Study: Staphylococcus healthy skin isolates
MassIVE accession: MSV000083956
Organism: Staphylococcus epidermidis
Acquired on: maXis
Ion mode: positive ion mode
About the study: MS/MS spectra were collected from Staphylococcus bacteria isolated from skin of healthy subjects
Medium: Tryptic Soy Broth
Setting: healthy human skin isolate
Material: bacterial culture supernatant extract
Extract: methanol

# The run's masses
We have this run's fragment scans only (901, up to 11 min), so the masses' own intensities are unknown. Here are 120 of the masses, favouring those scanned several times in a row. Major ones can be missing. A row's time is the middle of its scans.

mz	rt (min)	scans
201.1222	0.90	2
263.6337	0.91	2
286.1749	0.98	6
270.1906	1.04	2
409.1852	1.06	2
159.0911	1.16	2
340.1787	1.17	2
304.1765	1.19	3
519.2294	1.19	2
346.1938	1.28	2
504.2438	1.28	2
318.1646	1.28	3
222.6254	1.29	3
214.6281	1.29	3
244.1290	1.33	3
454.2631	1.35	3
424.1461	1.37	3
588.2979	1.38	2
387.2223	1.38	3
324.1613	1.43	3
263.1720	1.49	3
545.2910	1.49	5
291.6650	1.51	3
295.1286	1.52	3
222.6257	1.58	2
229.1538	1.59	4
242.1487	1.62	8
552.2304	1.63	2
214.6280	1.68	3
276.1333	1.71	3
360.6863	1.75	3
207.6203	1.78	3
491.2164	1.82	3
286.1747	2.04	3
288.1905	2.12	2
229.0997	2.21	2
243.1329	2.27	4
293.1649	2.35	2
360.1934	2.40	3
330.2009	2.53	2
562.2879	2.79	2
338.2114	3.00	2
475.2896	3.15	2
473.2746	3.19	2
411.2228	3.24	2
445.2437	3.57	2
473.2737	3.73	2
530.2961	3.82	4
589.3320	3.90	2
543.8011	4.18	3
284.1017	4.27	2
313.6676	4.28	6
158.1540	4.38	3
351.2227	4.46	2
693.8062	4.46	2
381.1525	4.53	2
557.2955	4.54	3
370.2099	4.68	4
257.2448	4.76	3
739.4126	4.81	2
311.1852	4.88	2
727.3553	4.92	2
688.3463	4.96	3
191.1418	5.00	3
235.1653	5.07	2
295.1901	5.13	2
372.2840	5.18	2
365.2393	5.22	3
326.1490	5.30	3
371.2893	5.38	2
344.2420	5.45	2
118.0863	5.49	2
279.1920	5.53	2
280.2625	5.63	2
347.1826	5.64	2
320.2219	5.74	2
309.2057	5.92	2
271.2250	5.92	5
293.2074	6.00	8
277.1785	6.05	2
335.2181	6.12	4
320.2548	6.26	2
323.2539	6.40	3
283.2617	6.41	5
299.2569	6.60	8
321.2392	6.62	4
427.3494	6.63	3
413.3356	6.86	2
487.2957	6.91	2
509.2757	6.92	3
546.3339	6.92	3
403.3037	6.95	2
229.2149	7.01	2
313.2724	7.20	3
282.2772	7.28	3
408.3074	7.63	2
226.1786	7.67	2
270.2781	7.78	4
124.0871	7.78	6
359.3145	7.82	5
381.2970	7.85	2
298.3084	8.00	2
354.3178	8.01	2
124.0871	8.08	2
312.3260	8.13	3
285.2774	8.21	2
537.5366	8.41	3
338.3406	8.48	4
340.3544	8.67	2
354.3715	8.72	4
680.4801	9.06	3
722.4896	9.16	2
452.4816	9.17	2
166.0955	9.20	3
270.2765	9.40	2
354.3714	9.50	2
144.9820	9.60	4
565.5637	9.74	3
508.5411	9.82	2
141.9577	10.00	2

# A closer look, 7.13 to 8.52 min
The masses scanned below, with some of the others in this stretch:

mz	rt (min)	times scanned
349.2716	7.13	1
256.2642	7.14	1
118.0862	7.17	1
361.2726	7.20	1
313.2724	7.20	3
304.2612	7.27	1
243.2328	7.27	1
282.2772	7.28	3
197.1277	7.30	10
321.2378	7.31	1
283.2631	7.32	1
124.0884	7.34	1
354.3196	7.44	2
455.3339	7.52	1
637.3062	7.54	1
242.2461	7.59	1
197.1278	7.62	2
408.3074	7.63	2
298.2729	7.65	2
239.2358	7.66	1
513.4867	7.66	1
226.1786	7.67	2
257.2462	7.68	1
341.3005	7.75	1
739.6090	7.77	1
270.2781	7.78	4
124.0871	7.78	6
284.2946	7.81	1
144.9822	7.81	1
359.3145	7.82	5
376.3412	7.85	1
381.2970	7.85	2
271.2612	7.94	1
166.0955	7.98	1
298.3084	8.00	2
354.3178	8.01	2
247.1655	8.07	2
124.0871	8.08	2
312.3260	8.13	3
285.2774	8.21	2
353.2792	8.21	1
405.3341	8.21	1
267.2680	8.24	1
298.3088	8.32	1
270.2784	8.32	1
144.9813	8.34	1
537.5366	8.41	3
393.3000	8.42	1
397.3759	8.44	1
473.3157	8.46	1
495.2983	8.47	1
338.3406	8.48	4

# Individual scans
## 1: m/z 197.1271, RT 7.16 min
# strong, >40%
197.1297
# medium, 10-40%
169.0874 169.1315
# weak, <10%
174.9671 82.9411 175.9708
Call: Tentative composition C10H17N2O2+. This scan alone may not settle the call.

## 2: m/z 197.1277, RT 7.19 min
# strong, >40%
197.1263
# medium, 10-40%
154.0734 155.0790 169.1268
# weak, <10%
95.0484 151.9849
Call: Tentative composition C10H17N2O2+. This scan alone may not settle the call.

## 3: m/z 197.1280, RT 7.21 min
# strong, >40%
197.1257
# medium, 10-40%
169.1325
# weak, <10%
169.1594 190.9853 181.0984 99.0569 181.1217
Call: Tentative composition C10H17N2O2+. Estimated probability 0.60.
Peak formulas, by exact mass:
99.0569 = C4H7N2O+
169.1325 = C9H17N2O+
181.0984 = C9H13N2O2+

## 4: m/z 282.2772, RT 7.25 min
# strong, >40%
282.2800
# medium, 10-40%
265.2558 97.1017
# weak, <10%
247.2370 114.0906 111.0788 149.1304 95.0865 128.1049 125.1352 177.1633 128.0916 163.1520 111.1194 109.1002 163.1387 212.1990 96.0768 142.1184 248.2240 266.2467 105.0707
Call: Composition C18H36NO+; not identified further.

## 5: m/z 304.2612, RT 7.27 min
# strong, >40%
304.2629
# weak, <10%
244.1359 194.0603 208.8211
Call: Tentative composition C18H35NNaO+. This ion alone may not settle the call.

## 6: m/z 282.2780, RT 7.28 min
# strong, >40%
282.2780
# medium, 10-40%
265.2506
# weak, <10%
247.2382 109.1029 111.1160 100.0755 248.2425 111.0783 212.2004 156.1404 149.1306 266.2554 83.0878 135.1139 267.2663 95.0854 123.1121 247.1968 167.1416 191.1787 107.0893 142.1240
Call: C18H36NO+; most likely C18H35NO as [M+H]+. No structure assigned.

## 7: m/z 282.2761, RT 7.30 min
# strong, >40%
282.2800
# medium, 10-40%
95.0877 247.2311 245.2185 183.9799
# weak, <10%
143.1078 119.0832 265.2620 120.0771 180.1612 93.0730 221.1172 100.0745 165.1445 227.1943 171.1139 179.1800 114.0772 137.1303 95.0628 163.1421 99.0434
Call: Composition C18H36NO+; not identified further. This scan alone may not settle the call.

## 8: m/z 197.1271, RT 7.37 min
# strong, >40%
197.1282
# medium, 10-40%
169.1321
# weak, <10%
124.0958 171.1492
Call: C10H17N2O2+; most likely C10H16N2O2 as [M+H]+. No structure assigned. This scan alone may not settle the call. Estimated probability 0.76.
Peak formulas, by exact mass:
169.1321 = C9H17N2O+
197.1282 = precursor

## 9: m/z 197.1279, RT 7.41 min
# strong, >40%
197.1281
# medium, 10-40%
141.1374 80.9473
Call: C10H17N2O2+; most likely C10H16N2O2 as [M+H]+. No structure assigned. This scan alone may not settle the call. Estimated probability 0.71.
Peak formulas, by exact mass:
141.1374 = C8H17N2+
197.1281 = precursor

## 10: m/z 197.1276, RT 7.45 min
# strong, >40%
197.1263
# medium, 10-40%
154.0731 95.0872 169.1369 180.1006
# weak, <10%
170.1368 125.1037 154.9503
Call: Tentative composition C10H17N2O2+. Estimated probability 0.74.
Peak formulas, by exact mass:
95.0872 = C7H11+
180.1006 = C10H14NO2+
197.1263 = precursor

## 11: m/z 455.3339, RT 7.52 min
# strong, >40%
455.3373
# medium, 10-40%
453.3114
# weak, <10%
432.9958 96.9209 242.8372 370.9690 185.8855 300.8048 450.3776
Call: Tentative composition C24H48NaO6+. This ion alone may not settle the call.

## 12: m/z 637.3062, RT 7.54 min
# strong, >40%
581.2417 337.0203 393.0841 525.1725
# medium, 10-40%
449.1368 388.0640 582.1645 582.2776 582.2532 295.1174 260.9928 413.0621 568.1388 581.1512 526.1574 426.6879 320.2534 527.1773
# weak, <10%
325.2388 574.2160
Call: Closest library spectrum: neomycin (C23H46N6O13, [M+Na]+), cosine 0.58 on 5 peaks; too weak to name it. Neutral losses: C4H8 to 581.2417.

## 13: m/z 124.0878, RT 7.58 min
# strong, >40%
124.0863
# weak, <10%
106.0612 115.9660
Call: Tentative composition C6H10N3+. Possibly formed in the source.

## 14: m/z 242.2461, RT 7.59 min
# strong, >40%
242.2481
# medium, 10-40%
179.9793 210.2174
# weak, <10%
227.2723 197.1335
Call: Composition C15H32NO+; not identified further. This scan alone may not settle the call.

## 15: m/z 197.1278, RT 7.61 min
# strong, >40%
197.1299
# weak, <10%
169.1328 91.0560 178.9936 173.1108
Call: Tentative composition C10H17N2O2+.

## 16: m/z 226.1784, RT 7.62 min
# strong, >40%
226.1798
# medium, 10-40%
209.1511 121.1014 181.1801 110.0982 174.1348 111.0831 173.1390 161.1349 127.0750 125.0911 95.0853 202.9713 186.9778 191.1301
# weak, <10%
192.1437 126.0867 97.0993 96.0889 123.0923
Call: Composition C13H24NO2+; not identified further. This scan alone may not settle the call. Estimated probability 0.95.
Peak formulas, by exact mass:
95.0853 = C7H11+
97.0993 = C7H13+
110.0982 = C7H12N+
121.1014 = C9H13+
127.0750 = C7H11O2+
209.1511 = C13H21O2+
226.1798 = precursor

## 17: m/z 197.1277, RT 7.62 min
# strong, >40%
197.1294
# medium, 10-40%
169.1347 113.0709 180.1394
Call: Tentative composition C10H17N2O2+. Estimated probability 0.68.
Peak formulas, by exact mass:
113.0709 = C5H9N2O+
169.1347 = C9H17N2O+
197.1294 = precursor

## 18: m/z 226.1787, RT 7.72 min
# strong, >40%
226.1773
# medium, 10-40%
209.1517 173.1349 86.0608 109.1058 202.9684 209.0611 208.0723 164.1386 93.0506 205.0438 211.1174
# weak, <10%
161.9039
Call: Tentative composition C13H24NO2+. This scan alone may not settle the call.

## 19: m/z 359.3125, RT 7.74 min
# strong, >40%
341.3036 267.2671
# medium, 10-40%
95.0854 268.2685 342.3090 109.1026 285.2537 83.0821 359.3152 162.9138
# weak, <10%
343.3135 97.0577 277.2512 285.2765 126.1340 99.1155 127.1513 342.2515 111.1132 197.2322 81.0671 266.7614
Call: Likely the lipid MG 18:0 (C21H42O4, [M+H]+). Estimated probability 0.73.
Peak formulas, by exact mass:
95.0854 = C7H11+
99.1155 = C7H15+
109.1026 = C8H13+
267.2671 = C18H35O+
277.2512 = C19H33O+
285.2765 = C18H37O2+
341.3036 = C21H41O3+
359.3152 = precursor

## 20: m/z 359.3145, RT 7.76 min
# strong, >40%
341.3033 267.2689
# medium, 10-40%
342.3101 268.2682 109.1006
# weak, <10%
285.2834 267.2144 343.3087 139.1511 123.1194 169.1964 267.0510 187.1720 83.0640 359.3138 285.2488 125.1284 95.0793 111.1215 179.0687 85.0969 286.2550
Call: A weak lead: MG 18:0, C21H42O4, [M+H]+. This scan alone may not settle the call. Estimated probability 0.60.
Peak formulas, by exact mass:
109.1006 = C8H13+
169.1964 = C12H25+
267.2689 = C18H35O+
341.3033 = C21H41O3+
359.3138 = precursor

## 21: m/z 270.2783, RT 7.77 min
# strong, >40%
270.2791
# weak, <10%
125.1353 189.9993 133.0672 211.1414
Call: Tentative composition C17H36NO+. This scan alone may not settle the call.

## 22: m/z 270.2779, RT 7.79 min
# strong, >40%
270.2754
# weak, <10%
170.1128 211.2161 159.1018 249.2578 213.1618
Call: Tentative composition C17H36NO+. This scan alone may not settle the call.

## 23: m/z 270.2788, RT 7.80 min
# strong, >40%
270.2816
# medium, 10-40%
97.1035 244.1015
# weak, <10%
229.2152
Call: Tentative composition C17H36NO+. This scan alone may not settle the call.

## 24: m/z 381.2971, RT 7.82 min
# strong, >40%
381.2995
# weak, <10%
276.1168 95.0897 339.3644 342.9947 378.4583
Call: Elutes with scan 19, and the two masses fit one molecule, C21H42O4, as [M+H]+ there and [M+Na]+ here. That would make the ion C21H42NaO4+.

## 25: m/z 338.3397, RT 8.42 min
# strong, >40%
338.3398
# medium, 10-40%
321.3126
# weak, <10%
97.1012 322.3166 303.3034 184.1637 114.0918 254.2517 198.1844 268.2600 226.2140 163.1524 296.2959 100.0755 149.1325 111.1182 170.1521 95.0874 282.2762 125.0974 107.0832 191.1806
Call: C22H44NO+; most likely C22H43NO as [M+H]+. No structure assigned. Estimated probability 0.95.
Peak formulas, by exact mass:
97.1012 = C7H13+
100.0755 = C5H10NO+
111.1182 = C8H15+
114.0918 = C6H12NO+
125.0974 = C8H13O+
149.1325 = C11H17+
170.1521 = C10H20NO+
198.1844 = C12H24NO+
226.2140 = C14H28NO+
268.2600 = C17H34NO+
282.2762 = C18H36NO+
296.2959 = C19H38NO+
303.3034 = C22H39+
321.3126 = C22H41O+
338.3398 = precursor

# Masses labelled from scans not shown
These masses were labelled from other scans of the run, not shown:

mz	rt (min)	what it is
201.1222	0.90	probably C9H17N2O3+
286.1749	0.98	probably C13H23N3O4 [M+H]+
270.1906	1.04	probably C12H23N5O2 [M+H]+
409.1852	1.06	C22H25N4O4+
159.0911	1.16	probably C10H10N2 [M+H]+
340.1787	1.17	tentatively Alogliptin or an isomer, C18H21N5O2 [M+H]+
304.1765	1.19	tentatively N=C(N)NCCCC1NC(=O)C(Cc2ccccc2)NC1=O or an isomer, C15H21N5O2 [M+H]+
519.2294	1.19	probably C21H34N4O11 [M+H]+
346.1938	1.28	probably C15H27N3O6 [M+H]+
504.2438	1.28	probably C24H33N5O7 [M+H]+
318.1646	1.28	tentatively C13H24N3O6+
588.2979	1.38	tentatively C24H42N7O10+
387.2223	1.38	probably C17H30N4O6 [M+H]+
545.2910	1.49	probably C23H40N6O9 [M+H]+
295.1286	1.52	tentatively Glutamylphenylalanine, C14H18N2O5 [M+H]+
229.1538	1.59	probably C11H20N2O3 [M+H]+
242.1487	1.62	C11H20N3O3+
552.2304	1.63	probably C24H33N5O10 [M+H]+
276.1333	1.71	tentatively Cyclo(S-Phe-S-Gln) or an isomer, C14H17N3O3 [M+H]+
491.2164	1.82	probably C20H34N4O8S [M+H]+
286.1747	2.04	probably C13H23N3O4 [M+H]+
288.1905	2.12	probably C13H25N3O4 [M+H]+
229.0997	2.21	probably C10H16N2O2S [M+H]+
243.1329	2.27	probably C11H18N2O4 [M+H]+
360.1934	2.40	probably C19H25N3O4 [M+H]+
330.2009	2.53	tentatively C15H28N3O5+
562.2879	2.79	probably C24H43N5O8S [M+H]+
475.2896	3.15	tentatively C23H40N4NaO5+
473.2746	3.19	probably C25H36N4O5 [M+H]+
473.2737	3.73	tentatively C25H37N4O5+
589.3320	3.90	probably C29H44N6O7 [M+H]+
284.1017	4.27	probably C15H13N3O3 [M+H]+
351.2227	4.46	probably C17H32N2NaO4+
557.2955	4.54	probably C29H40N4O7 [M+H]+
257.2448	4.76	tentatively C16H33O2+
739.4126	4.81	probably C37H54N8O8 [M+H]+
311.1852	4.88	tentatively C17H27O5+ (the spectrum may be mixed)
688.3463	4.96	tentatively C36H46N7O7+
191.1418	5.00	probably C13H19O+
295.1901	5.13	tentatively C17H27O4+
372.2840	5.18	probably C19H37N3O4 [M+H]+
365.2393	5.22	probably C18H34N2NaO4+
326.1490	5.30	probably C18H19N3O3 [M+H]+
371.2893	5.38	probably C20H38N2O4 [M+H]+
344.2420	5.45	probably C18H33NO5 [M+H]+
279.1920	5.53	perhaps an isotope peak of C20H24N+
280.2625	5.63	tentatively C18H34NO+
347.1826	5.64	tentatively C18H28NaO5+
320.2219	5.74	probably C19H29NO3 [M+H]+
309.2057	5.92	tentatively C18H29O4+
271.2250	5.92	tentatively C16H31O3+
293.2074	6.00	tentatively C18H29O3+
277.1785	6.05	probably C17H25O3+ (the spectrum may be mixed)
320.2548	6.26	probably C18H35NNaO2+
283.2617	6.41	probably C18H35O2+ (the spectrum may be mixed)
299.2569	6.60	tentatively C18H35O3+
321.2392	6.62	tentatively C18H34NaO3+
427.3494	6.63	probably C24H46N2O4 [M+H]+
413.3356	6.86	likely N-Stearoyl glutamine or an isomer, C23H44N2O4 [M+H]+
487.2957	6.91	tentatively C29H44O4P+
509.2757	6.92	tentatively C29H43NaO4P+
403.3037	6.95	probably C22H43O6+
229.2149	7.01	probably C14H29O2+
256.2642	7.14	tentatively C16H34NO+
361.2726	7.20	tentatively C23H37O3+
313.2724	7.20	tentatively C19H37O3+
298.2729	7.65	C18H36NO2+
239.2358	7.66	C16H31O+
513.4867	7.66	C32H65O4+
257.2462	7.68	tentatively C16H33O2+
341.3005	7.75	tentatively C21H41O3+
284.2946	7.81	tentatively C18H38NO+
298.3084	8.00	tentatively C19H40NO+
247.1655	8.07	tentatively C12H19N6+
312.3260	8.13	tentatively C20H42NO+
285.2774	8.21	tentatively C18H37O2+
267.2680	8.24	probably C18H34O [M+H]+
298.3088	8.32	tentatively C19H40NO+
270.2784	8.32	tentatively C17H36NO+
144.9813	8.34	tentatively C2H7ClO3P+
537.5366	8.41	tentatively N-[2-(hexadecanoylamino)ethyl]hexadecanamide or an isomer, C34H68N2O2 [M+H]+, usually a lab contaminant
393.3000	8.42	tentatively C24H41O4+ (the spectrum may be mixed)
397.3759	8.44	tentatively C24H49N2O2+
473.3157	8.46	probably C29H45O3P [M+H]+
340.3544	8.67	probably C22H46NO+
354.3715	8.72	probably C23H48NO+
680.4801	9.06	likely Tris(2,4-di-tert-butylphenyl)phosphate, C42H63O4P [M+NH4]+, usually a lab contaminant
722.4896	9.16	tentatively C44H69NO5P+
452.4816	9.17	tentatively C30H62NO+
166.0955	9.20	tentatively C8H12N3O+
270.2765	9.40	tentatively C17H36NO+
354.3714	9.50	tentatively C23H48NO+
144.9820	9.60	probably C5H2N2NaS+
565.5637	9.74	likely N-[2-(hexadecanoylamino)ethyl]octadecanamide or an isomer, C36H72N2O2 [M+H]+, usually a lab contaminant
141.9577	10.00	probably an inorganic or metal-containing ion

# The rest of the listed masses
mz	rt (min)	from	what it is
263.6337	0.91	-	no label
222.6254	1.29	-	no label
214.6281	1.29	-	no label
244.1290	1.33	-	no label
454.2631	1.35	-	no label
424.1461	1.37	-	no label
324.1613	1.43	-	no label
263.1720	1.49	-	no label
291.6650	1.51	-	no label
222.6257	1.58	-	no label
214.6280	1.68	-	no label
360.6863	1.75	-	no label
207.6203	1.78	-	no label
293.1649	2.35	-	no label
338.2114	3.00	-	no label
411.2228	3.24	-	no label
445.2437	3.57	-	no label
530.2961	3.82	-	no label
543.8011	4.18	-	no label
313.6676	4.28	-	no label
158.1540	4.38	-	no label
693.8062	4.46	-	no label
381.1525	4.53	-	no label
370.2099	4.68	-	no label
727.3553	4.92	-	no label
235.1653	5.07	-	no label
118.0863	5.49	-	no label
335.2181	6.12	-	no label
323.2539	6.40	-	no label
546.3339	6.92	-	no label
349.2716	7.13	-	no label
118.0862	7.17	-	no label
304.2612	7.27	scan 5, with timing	probably [M+Na]+ of the molecule that gives 282.2772 (C18H35NO)
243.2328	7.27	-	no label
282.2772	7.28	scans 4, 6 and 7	probably C18H35NO [M+H]+
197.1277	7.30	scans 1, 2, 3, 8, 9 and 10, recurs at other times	probably C10H16N2O2 [M+H]+ (perhaps background, or a peak's tail)
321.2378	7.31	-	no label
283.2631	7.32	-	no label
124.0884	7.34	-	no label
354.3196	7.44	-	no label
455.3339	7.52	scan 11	tentatively C24H48NaO6+
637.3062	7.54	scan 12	no label
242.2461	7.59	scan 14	probably C15H32NO+
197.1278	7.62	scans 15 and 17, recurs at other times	tentatively C10H17N2O2+ (perhaps background, or a peak's tail)
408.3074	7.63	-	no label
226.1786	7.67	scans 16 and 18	probably C13H24NO2+
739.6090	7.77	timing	probably [2M+Na]+ of the molecule that gives 359.3145 (likely MG 18:0)
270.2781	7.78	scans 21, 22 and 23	tentatively C17H36NO+
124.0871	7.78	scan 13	tentatively C6H10N3+
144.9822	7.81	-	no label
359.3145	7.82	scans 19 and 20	likely MG 18:0, C21H42O4 [M+H]+
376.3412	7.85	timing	probably [M+NH4]+ of the molecule that gives 359.3145 (likely MG 18:0)
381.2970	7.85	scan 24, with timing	probably [M+Na]+ of the molecule that gives 359.3145 (likely MG 18:0)
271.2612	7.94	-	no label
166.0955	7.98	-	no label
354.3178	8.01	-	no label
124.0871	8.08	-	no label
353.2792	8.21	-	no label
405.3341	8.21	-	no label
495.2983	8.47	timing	probably [M+Na]+ of the molecule that gives 473.3157 (C29H45O3P)
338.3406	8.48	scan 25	probably C22H43NO [M+H]+
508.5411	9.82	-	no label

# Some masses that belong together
- At 7.28 min, 2 masses probably come from one molecule, C18H35NO: 282.2772 [M+H]+ and 304.2612 [M+Na]+.
- At 7.82 min, 4 masses probably come from one molecule, likely MG 18:0 (C21H42O4): 359.3145 [M+H]+, 381.2970 [M+Na]+, 376.3412 [M+NH4]+ and 739.6090 [2M+Na]+.
- At 8.46 min, 2 masses probably come from one molecule, C29H45O3P: 473.3157 [M+H]+ and 495.2983 [M+Na]+.